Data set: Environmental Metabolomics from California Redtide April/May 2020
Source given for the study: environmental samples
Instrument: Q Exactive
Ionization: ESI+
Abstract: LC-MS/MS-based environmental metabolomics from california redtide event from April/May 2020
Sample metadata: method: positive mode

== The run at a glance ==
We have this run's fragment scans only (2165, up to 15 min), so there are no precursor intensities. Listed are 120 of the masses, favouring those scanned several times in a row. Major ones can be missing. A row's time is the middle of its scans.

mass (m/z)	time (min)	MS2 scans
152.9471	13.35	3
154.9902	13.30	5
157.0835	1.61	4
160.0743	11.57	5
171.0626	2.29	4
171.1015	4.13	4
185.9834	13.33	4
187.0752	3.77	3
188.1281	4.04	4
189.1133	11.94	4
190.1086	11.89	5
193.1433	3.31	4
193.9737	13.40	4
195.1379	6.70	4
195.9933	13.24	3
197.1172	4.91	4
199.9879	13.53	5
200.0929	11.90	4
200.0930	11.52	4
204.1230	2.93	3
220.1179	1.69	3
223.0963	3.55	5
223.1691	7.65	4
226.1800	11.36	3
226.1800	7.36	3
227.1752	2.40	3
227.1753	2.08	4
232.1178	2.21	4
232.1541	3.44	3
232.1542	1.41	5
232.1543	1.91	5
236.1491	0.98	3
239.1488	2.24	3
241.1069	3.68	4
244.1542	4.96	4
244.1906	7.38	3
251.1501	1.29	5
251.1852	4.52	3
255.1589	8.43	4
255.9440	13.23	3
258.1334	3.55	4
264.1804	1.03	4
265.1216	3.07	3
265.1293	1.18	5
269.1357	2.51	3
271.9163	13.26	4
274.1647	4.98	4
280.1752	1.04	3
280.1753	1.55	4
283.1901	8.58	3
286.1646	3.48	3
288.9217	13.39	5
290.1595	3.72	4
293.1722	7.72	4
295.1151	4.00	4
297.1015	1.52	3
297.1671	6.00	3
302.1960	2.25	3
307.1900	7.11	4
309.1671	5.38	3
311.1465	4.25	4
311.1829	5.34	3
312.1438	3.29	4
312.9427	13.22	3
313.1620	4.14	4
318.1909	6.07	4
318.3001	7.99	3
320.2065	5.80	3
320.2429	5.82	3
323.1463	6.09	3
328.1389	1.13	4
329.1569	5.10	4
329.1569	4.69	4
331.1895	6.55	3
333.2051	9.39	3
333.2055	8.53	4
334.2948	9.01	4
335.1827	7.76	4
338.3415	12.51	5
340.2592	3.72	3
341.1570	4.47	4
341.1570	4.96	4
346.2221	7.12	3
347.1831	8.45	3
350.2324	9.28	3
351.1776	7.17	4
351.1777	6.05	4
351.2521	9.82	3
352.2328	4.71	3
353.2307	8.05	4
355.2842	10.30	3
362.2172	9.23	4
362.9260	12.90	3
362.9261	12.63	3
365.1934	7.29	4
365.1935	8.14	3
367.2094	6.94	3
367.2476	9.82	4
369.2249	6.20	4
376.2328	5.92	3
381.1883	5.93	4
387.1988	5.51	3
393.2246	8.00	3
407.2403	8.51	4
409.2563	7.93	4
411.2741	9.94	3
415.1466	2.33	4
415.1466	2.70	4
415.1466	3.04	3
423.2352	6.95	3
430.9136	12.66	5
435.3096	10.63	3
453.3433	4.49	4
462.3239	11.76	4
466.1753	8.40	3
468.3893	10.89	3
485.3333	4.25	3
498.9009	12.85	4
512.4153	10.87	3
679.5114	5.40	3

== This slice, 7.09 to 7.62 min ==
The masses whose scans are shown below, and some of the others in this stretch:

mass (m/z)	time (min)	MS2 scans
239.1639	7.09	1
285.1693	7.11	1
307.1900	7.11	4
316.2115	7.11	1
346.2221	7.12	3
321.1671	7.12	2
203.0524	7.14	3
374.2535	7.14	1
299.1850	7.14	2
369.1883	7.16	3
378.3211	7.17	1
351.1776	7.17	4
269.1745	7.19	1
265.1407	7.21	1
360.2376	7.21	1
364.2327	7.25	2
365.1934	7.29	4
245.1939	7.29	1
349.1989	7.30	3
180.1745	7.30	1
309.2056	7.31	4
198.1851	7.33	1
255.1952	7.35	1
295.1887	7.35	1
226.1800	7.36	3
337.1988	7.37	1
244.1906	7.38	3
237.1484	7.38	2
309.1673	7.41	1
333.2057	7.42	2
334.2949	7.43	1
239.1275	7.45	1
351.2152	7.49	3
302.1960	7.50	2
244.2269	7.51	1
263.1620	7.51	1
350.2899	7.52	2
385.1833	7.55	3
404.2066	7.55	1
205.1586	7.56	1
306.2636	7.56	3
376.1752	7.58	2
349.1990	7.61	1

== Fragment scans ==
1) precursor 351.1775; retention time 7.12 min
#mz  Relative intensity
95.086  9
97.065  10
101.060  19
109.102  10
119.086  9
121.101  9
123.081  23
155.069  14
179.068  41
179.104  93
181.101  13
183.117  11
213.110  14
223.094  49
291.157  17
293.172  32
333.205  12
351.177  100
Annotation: Ion C17H28NaO6+, likely [M+Na]+ of C17H28O6; structure open.
Peak assignments:
- 95.086: C7H11+
- 97.065: C6H9O+
- 101.060: C5H9O2+
- 109.102: C8H13+
- 119.086: C9H11+
- 155.069: C6H12NaO3+
- 179.068: C8H12NaO3+
- 179.104: C9H16NaO2+
- 181.101: C14H13+
- 183.117: C14H15+
- 213.110: C9H18NaO4+
- 223.094: C10H16NaO4+
- 291.157: C15H24NaO4+ (C2H4O2 lost)
- 351.177: precursor

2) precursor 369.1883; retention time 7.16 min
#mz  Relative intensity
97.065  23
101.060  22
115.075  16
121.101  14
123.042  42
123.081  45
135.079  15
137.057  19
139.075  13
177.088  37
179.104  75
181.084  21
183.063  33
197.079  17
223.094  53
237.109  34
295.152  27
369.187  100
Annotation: Small ions: 115.075 C6H11O2+, 101.060 C5H9O2+, 97.065 C6H9O+.

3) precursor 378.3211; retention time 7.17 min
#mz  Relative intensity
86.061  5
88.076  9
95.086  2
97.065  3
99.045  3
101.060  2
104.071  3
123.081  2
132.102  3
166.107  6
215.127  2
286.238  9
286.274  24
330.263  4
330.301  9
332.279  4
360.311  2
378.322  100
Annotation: Precursor ion composition C20H44NO5+; no structure assigned.
Peak assignments:
- 86.061: C4H8NO+
- 88.076: C4H10NO+
- 95.086: C7H11+
- 97.065: C6H9O+
- 99.045: C5H7O2+
- 101.060: C5H9O2+
- 104.071: C4H10NO2+
- 132.102: C6H14NO2+
- 166.107: C6H16NO4+
- 286.274: C17H36NO2+ (C3H8O3 lost)
- 330.301: C19H40NO3+ (CH4O2 lost)
- 332.279: C18H38NO4+ (C2H6O lost)
- 378.322: precursor

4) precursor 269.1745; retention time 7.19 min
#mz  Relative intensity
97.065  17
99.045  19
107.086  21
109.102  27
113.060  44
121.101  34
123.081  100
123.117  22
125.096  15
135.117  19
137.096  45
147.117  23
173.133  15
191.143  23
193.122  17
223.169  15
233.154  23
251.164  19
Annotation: Ion formula C15H25O4+; adduct and structure open.
Peak assignments:
- 97.065: C6H9O+
- 99.045: C5H7O2+
- 107.086: C8H11+
- 109.102: C8H13+
- 113.060: C6H9O2+
- 123.117: C9H15+
- 125.096: C8H13O+
- 135.117: C10H15+
- 147.117: C11H15+
- 173.133: C13H17+
- 191.143: C13H19O+ (C2H6O3 lost)
- 193.122: C12H17O2+ (C3H8O2 lost)
- 233.154: C15H21O2+ (2 H2O lost)

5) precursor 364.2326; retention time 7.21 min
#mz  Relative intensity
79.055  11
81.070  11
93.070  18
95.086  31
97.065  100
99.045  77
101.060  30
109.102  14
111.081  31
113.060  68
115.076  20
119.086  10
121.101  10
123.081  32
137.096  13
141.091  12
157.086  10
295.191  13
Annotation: Ion C17H34NO7+, likely [M+NH4]+ of C17H30O7; structure open.
Peak assignments:
- 79.055: C6H7+
- 81.070: C6H9+
- 93.070: C7H9+
- 95.086: C7H11+
- 97.065: C6H9O+
- 99.045: C5H7O2+
- 101.060: C5H9O2+
- 109.102: C8H13+
- 111.081: C7H11O+
- 113.060: C6H9O2+
- 115.076: C6H11O2+
- 119.086: C9H11+
- 141.091: C8H13O2+
- 157.086: C8H13O3+

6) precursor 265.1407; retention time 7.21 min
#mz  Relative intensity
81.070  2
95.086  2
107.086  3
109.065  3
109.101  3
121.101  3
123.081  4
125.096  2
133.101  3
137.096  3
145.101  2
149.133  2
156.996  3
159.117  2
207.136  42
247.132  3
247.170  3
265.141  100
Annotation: Ion C13H22NaO4+, likely [M+Na]+ of C13H22O4; structure open. This ion alone may not settle the call.
Peak assignments:
- 81.070: C6H9+
- 95.086: C7H11+
- 107.086: C8H11+
- 109.065: C7H9O+
- 109.101: C8H13+
- 125.096: C8H13O+
- 133.101: C10H13+
- 145.101: C11H13+
- 149.133: C11H17+
- 159.117: C12H15+
- 207.136: C11H20NaO2+ (C2H2O2 lost)
- 247.132: C13H20NaO3+ (H2O lost)
- 265.141: precursor

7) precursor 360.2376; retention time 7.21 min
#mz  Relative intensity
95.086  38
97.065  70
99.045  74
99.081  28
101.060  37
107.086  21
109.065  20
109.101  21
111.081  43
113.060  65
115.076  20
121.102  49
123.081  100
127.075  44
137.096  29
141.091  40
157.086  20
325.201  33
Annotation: Ion C18H34NO6+, likely [M+NH4]+ of C18H30O6; structure open.
Peak assignments:
- 95.086: C7H11+
- 97.065: C6H9O+
- 99.045: C5H7O2+
- 99.081: C6H11O+
- 101.060: C5H9O2+
- 107.086: C8H11+
- 109.065: C7H9O+
- 109.101: C8H13+
- 111.081: C7H11O+
- 113.060: C6H9O2+
- 115.076: C6H11O2+
- 127.075: C7H11O2+
- 141.091: C8H13O2+
- 157.086: C8H13O3+
- 325.201: C18H29O5+ (H2O + NH3 lost)

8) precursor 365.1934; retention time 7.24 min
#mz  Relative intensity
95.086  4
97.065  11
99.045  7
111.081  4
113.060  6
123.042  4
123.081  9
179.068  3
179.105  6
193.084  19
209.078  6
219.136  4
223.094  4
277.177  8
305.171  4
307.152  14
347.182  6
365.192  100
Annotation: Elutes with scan 7, and together they fit one molecule, C18H30O6, as [M+NH4]+ there and [M+Na]+ here. So this ion is probably C18H30NaO6+.
Peak assignments:
- 95.086: C7H11+
- 97.065: C6H9O+
- 99.045: C5H7O2+
- 111.081: C7H11O+
- 113.060: C6H9O2+
- 123.042: C5H8NaO2+
- 179.068: C8H12NaO3+
- 179.105: C9H16NaO2+
- 193.084: C9H14NaO3+
- 219.136: C12H20NaO2+
- 277.177: C15H26NaO3+ (C3H4O3 lost)
- 307.152: C15H24NaO5+ (C3H6O lost)
- 365.192: precursor

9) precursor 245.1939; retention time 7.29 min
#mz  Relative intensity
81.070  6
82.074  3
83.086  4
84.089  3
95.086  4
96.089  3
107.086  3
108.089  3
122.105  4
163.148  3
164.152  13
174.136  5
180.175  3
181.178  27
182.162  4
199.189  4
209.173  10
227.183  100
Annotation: Ion formula C13H26NO3+; adduct and structure open. The selected precursor is its M+1 isotope peak.

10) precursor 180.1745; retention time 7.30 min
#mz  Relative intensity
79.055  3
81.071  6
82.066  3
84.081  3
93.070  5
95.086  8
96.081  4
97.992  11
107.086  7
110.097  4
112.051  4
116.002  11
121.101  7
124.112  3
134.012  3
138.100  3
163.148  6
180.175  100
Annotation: Ion formula C12H22N+; adduct and structure open. Possibly formed in the source.
Peak assignments:
- 79.055: C6H7+
- 81.071: C6H9+ (C6H13N lost)
- 82.066: C5H8N+ (C7H14 lost)
- 84.081: C5H10N+ (C7H12 lost)
- 93.070: C7H9+ (C5H13N lost)
- 95.086: C7H11+ (C5H11N lost)
- 96.081: C6H10N+ (C6H12 lost)
- 107.086: C8H11+ (C4H11N lost)
- 110.097: C7H12N+ (C5H10 lost)
- 124.112: C8H14N+ (C4H8 lost)
- 163.148: C12H19+ (NH3 lost)
- 180.175: precursor

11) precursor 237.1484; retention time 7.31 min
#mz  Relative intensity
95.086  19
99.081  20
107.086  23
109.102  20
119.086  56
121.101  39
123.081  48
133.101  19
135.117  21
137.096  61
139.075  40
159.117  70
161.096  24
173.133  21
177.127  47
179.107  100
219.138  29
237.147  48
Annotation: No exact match. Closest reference: Walleminone, C=C1CC(O)C(O)C(C)C(=O)CC2C1CC2(C)C ([M+H]+ 253.1798), shifted by -16.0313 (-CH4). That gives C14H20O3 ([M+H]+). The scaffold is a hypothesis.
Peak assignments:
- 95.086: C7H11+
- 107.086: C8H11+
- 109.102: C8H13+
- 119.086: C9H11+
- 133.101: C10H13+
- 135.117: C10H15+
- 139.075: C8H11O2+ (C6H10O lost)
- 159.117: C12H15+ (C2H6O3 lost)
- 161.096: C11H13O+ (C3H8O2 lost)
- 173.133: C13H17+ (CH2O2 + H2O lost)
- 177.127: C12H17O+ (C2H4O2 lost)
- 179.107: C11H15O2+ (C3H6O lost)
- 219.138: C14H19O2+ (H2O lost)
- 237.147: precursor

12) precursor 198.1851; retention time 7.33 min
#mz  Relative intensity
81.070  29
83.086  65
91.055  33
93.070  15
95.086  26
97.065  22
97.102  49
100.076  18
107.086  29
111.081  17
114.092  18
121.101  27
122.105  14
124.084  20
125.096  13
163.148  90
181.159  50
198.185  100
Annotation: Ion formula C12H24NO+; adduct and structure open.
Peak assignments:
- 81.070: C6H9+
- 83.086: C6H11+
- 91.055: C7H7+
- 93.070: C7H9+
- 95.086: C7H11+
- 97.065: C6H9O+
- 97.102: C7H13+
- 100.076: C5H10NO+ (C7H14 lost)
- 107.086: C8H11+
- 111.081: C7H11O+ (C5H13N lost)
- 114.092: C6H12NO+ (C6H12 lost)
- 125.096: C8H13O+ (C4H11N lost)
- 163.148: C12H19+ (H2O + NH3 lost)
- 181.159: C12H21O+ (NH3 lost)
- 198.185: precursor

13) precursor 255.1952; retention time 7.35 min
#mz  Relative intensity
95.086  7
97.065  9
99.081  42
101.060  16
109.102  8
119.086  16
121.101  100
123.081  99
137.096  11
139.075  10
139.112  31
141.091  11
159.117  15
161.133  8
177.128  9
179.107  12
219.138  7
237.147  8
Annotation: Ion C15H27O3+, likely [M+H]+ of C15H26O3; structure open.
Peak assignments:
- 95.086: C7H11+
- 97.065: C6H9O+
- 99.081: C6H11O+
- 101.060: C5H9O2+
- 109.102: C8H13+
- 119.086: C9H11+
- 139.075: C8H11O2+
- 139.112: C9H15O+
- 141.091: C8H13O2+
- 159.117: C12H15+
- 161.133: C12H17+
- 177.128: C12H17O+

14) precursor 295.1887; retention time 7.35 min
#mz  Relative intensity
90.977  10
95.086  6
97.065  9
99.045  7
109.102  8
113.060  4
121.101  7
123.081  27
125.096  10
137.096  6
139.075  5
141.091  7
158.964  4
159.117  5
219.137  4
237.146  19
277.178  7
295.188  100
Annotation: Mass differences fit H2O to 277.178. Small ions: 159.117 C12H15+, 141.091 C8H13O2+, 125.096 C8H13O+, 113.060 C6H9O2+, 109.102 C8H13+, 99.045 C5H7O2+, 97.065 C6H9O+, 95.086 C7H11+.

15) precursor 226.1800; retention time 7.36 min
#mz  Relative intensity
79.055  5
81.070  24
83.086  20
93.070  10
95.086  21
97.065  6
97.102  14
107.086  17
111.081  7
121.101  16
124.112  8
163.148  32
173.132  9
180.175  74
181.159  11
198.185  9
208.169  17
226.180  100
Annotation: Ion formula C13H24NO2+; adduct and structure open.
Peak assignments:
- 79.055: C6H7+
- 81.070: C6H9+
- 83.086: C6H11+
- 93.070: C7H9+
- 95.086: C7H11+
- 97.065: C6H9O+
- 97.102: C7H13+
- 107.086: C8H11+
- 111.081: C7H11O+
- 124.112: C8H14N+
- 163.148: C12H19+ (CH5NO2 lost)
- 173.132: C13H17+ (2 H2O + NH3 lost)
- 180.175: C12H22N+ (CH2O2 lost)
- 181.159: C12H21O+ (CH3NO lost)
- 198.185: C12H24NO+ (CO lost)
- 208.169: C13H22NO+ (H2O lost)
- 226.180: precursor
Candidates, with the chance of each:
- 13-amino-13-oxotridecanoic acid, NC(=O)CCCCCCCCCCCC(=O)O as [M+H-H2O]+ (in silico) (0.09)
- azacyclotetradecane-2,14-dione, O=C1CCCCCCCCCCCC(=O)N1 as [M+H]+ (0.03)
- 12-(methylamino)-12-oxododecanoic acid, CNC(=O)CCCCCCCCCCC(=O)O as [M+H-H2O]+ (0.03)
- something else (0.85)

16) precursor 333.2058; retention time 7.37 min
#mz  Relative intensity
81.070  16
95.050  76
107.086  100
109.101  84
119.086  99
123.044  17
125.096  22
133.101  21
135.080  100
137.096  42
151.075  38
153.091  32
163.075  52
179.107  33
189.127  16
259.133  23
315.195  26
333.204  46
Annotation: Ion formula C20H29O4+; adduct and structure open.
Peak assignments:
- 81.070: C6H9+
- 95.050: C6H7O+
- 107.086: C8H11+
- 109.101: C8H13+
- 119.086: C9H11+
- 123.044: C7H7O2+
- 125.096: C8H13O+
- 133.101: C10H13+
- 135.080: C9H11O+
- 151.075: C9H11O2+
- 153.091: C9H13O2+
- 163.075: C10H11O2+
- 179.107: C11H15O2+
- 189.127: C13H17O+
- 333.204: precursor

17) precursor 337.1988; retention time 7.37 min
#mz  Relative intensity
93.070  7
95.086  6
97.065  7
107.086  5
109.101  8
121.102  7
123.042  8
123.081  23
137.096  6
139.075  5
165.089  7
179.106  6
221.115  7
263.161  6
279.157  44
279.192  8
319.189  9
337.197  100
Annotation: Mass differences fit H2O to 319.189. Small ions: 109.101 C8H13+, 107.086 C8H11+, 97.065 C6H9O+, 95.086 C7H11+, 93.070 C7H9+.

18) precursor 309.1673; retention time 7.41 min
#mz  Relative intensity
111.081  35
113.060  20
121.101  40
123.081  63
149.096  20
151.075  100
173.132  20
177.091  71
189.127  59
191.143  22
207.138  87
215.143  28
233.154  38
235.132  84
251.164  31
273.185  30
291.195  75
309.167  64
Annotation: Ion C15H26NaO5+, likely [M+Na]+ of C15H26O5; structure open. This scan alone may not settle the call.
Peak assignments:
- 111.081: C7H11O+
- 113.060: C6H9O2+
- 149.096: C10H13O+
- 151.075: C9H11O2+
- 173.132: C13H17+
- 189.127: C13H17O+
- 191.143: C13H19O+
- 207.138: C13H19O2+
- 215.143: C15H19O+
- 233.154: C15H21O2+
- 235.132: C12H20NaO3+ (C3H6O2 lost)
- 251.164: C15H23O3+
- 309.167: precursor

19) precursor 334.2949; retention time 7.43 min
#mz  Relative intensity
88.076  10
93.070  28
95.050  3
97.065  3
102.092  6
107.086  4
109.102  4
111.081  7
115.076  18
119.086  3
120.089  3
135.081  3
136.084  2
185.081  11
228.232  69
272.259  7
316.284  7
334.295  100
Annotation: Best ion formula, uncertain: C18H40NO4+.
Peak assignments:
- 88.076: C4H10NO+
- 93.070: C7H9+
- 95.050: C6H7O+
- 102.092: C5H12NO+
- 107.086: C8H11+
- 109.102: C8H13+
- 111.081: C7H11O+
- 115.076: C6H11O2+
- 119.086: C9H11+
- 135.081: C9H11O+
- 228.232: C14H30NO+
- 272.259: C16H34NO2+ (C2H6O2 lost)
- 334.295: precursor

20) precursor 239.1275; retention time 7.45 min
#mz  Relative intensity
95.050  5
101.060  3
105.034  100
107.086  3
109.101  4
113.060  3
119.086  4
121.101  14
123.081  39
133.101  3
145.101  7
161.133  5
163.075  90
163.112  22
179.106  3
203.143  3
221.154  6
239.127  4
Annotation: Ion C13H19O4+, likely [M+H]+ of C13H18O4; structure open.
Peak assignments:
- 95.050: C6H7O+
- 105.034: C7H5O+
- 109.101: C8H13+
- 145.101: C11H13+ (C2H6O4 lost)
- 161.133: C12H17+ (CH2O4 lost)
- 163.075: C10H11O2+ (C3H8O2 lost)
- 163.112: C11H15O+ (C2H4O3 lost)
- 239.127: precursor

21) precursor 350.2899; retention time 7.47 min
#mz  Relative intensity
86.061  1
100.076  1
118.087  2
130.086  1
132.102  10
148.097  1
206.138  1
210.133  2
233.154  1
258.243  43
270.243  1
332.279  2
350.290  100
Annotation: Best ion formula, uncertain: C18H40NO5+.
Peak assignments:
- 118.087: C5H12NO2+
- 132.102: C6H14NO2+
- 210.133: C8H20NO5+
- 258.243: C15H32NO2+ (C3H8O3 lost)
- 350.290: precursor

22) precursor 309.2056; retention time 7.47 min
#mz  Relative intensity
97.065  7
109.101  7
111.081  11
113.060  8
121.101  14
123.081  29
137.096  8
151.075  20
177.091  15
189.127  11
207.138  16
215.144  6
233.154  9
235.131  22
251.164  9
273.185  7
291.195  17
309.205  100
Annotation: Mass differences fit 2 H2O to 273.185. Small ions: 113.060 C6H9O2+, 111.081 C7H11O+, 109.101 C8H13+, 97.065 C6H9O+.

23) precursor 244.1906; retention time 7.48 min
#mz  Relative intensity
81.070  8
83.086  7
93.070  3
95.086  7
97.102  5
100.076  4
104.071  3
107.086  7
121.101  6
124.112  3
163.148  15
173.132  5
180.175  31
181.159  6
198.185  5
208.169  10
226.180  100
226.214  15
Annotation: Ion C13H26NO3+, likely [M+H]+ of C13H25NO3; structure open.
Peak assignments:
- 81.070: C6H9+
- 83.086: C6H11+
- 95.086: C7H11+
- 97.102: C7H13+
- 107.086: C8H11+
- 163.148: C12H19+
- 173.132: C13H17+
- 180.175: C12H22N+ (CH2O2 + H2O lost)
- 181.159: C12H21O+ (CH5NO2 lost)
- 198.185: C12H24NO+ (CH2O2 lost)
- 208.169: C13H22NO+ (2 H2O lost)
- 226.180: C13H24NO2+ (H2O lost)
Candidates for C13H25NO3 [M+H]+, with the chance of each:
- 13-amino-13-oxotridecanoic acid, NC(=O)CCCCCCCCCCCC(=O)O (in silico) (0.21)
- something else (0.79)

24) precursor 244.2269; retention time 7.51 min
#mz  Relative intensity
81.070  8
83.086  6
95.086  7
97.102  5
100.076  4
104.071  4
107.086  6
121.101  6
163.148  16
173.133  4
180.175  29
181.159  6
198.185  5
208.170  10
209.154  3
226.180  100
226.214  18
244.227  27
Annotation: Ion C14H30NO2+, likely [M+H]+ of C14H29NO2; structure open. Much of the strong signal is not assigned to this ion.

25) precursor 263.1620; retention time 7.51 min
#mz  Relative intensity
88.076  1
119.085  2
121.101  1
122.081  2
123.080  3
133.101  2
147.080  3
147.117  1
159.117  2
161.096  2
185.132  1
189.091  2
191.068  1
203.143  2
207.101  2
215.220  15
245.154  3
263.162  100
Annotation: Mass differences fit C2H4O2 to 203.143. Small ions: 122.081 C4H12NO3+, 88.076 C4H10NO+.

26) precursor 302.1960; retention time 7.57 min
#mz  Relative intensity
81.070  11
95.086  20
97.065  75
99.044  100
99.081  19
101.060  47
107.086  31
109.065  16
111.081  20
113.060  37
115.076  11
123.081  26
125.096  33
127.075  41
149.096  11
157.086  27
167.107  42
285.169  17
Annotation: Ion formula C15H28NO5+; adduct and structure open.
Peak assignments:
- 81.070: C6H9+
- 95.086: C7H11+
- 97.065: C6H9O+
- 99.044: C5H7O2+
- 99.081: C6H11O+
- 101.060: C5H9O2+
- 107.086: C8H11+
- 109.065: C7H9O+
- 111.081: C7H11O+
- 113.060: C6H9O2+
- 115.076: C6H11O2+
- 125.096: C8H13O+
- 127.075: C7H11O2+
- 149.096: C10H13O+
- 157.086: C8H13O3+
- 167.107: C10H15O2+
- 285.169: C15H25O5+ (NH3 lost)

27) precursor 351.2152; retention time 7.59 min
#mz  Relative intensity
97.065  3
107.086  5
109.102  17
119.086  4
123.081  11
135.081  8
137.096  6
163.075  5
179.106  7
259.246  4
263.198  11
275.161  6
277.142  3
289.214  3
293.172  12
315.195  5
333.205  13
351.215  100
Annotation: Mass differences fit H2O to 333.205, 2 H2O to 315.195. Small ions: 135.081 C9H11O+, 119.086 C9H11+, 109.102 C8H13+, 107.086 C8H11+, 97.065 C6H9O+.

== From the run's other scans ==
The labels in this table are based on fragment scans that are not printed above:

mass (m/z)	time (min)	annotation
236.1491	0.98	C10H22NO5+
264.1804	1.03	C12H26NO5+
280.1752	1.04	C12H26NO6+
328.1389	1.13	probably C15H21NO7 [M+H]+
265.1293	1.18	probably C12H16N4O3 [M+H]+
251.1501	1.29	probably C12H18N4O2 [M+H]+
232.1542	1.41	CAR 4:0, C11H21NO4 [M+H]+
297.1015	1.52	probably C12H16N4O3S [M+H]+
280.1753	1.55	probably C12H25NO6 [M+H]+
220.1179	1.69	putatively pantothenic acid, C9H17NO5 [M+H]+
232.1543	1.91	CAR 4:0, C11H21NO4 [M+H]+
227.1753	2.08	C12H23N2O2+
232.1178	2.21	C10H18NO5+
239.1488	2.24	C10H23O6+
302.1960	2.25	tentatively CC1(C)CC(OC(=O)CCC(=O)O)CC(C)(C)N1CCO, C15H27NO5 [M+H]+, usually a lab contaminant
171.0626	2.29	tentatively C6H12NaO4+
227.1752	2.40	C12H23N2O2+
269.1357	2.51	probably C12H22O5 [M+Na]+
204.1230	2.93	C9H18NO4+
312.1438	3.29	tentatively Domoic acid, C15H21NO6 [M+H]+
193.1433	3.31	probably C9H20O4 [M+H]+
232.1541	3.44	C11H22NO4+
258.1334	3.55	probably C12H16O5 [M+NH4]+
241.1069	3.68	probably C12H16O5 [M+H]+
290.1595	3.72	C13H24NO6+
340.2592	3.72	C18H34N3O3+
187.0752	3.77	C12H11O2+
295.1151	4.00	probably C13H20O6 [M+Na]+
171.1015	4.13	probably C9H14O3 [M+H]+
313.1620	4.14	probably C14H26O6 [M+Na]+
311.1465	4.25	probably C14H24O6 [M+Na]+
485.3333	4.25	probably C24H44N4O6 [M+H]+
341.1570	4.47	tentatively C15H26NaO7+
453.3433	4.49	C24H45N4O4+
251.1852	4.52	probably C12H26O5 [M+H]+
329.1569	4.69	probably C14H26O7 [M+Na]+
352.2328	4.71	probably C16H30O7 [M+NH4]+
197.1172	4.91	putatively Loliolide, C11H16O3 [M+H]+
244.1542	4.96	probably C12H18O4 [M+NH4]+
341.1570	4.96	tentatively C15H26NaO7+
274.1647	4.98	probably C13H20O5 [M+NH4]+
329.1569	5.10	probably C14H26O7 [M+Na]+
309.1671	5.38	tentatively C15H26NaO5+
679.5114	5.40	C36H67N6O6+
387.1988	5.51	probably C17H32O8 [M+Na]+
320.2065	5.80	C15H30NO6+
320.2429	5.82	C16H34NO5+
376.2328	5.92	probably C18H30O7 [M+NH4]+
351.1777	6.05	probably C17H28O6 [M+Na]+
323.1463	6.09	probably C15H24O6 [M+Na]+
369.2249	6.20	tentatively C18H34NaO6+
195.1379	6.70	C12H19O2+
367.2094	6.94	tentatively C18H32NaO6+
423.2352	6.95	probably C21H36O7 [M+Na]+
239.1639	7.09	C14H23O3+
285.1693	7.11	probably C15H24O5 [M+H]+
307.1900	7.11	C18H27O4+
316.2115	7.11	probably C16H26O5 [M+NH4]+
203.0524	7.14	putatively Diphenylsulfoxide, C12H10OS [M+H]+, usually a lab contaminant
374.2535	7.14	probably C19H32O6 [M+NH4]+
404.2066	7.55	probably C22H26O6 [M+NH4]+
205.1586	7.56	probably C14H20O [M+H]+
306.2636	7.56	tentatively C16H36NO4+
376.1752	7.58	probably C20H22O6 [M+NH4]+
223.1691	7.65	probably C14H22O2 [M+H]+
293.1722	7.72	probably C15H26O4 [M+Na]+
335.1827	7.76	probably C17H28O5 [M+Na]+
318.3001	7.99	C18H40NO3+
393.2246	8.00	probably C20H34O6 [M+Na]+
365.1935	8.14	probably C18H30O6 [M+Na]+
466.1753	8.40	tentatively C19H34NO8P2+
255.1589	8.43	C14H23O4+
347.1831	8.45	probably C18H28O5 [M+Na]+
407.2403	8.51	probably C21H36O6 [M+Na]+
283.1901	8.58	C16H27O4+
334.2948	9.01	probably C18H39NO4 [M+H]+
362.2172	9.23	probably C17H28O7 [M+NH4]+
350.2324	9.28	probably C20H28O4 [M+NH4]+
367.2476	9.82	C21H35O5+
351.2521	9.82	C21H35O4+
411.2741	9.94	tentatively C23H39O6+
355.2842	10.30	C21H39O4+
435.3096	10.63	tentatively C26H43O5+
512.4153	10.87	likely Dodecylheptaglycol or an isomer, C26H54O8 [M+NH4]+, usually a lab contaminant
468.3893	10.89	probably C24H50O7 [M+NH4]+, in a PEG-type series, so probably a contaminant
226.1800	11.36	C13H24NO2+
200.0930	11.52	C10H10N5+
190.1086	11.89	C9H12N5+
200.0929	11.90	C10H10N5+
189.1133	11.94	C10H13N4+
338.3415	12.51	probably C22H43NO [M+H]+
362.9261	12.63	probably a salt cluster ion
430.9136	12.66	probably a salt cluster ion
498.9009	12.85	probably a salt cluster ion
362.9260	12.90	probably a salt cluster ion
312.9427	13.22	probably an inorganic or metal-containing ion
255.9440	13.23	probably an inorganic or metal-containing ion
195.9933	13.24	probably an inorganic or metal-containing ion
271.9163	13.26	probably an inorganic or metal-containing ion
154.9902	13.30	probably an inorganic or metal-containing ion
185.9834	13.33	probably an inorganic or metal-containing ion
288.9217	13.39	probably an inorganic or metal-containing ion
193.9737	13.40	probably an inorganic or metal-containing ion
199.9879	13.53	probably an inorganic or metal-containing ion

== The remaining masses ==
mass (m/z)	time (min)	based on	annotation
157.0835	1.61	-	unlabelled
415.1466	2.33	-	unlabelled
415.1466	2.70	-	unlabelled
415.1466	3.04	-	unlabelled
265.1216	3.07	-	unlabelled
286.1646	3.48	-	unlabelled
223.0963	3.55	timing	probably [M+H-H2O]+ of the molecule that gives 258.1334 (C12H16O5)
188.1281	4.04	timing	probably [M+NH4]+ of the molecule that gives 171.1015 (C9H14O3)
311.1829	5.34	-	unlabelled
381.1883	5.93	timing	probably [M+Na]+ of the molecule that gives 376.2328 (C18H30O7)
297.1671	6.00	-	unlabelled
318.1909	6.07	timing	probably [M+NH4]+ of the molecule that gives 323.1463 (C15H24O6)
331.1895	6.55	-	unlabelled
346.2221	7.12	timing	probably [M+NH4]+ of the molecule that gives 351.1776 (C17H28O6)
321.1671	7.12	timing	probably [M+Na]+ of the molecule that gives 316.2115 (C16H26O5)
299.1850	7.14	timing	probably [M+H]+ of the molecule that gives 316.2115 (C16H26O5)
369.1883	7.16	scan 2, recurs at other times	unlabelled (perhaps background, or a peak's tail)
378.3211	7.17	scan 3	C20H44NO5+
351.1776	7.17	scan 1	probably C17H28O6 [M+Na]+
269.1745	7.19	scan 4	C15H25O4+
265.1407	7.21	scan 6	probably C13H22O4 [M+Na]+
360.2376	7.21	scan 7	probably C18H30O6 [M+NH4]+
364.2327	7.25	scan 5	probably C17H30O7 [M+NH4]+
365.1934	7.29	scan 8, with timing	probably [M+Na]+ of the molecule that gives 360.2376 (C18H30O6)
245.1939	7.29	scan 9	perhaps an isotope peak of C13H26NO3+
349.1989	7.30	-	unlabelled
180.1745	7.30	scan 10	C12H22N+
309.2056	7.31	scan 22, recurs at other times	unlabelled (perhaps background, or a peak's tail)
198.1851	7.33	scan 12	C12H24NO+
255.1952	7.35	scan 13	probably C15H26O3 [M+H]+
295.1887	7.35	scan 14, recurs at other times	unlabelled (perhaps background, or a peak's tail)
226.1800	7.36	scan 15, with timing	probably [M+H-H2O]+ of the molecule that gives 244.1906 (C13H25NO3)
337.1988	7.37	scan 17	unlabelled
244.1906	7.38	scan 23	probably C13H25NO3 [M+H]+
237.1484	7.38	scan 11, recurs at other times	probably C14H20O3 [M+H]+ (perhaps background, or a peak's tail)
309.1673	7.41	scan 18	probably C15H26O5 [M+Na]+
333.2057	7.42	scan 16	C20H29O4+
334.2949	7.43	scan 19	tentatively C18H40NO4+
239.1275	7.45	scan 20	probably C13H18O4 [M+H]+
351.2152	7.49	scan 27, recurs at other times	unlabelled (perhaps background, or a peak's tail)
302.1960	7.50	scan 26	C15H28NO5+
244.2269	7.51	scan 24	probably C14H29NO2 [M+H]+ (the spectrum may be mixed)
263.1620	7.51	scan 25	unlabelled
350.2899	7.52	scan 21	tentatively C18H40NO5+
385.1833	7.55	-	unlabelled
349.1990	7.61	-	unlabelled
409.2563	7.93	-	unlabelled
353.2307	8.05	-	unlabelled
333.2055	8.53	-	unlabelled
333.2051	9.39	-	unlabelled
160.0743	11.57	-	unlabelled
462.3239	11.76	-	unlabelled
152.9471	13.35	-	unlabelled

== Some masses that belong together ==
- At 3.55 min, 2 masses probably come from one molecule, C12H16O5: 258.1334 [M+NH4]+ and 223.0963 [M+H-H2O]+.
- At 4.13 min, 2 masses probably come from one molecule, C9H14O3: 171.1015 [M+H]+ and 188.1281 [M+NH4]+.
- At 5.92 min, 2 masses probably come from one molecule, C18H30O7: 376.2328 [M+NH4]+ and 381.1883 [M+Na]+.
- At 6.09 min, 2 masses probably come from one molecule, C15H24O6: 323.1463 [M+Na]+ and 318.1909 [M+NH4]+.
- At 7.11 min, 3 masses probably come from one molecule, C16H26O5: 316.2115 [M+NH4]+, 299.1850 [M+H]+ and 321.1671 [M+Na]+.
- At 7.17 min, 2 masses probably come from one molecule, C17H28O6: 351.1776 [M+Na]+ and 346.2221 [M+NH4]+.
- At 7.21 min, 2 masses probably come from one molecule, C18H30O6: 360.2376 [M+NH4]+ and 365.1934 [M+Na]+.
- At 7.38 min, 2 masses probably come from one molecule, C13H25NO3: 244.1906 [M+H]+ and 226.1800 [M+H-H2O]+.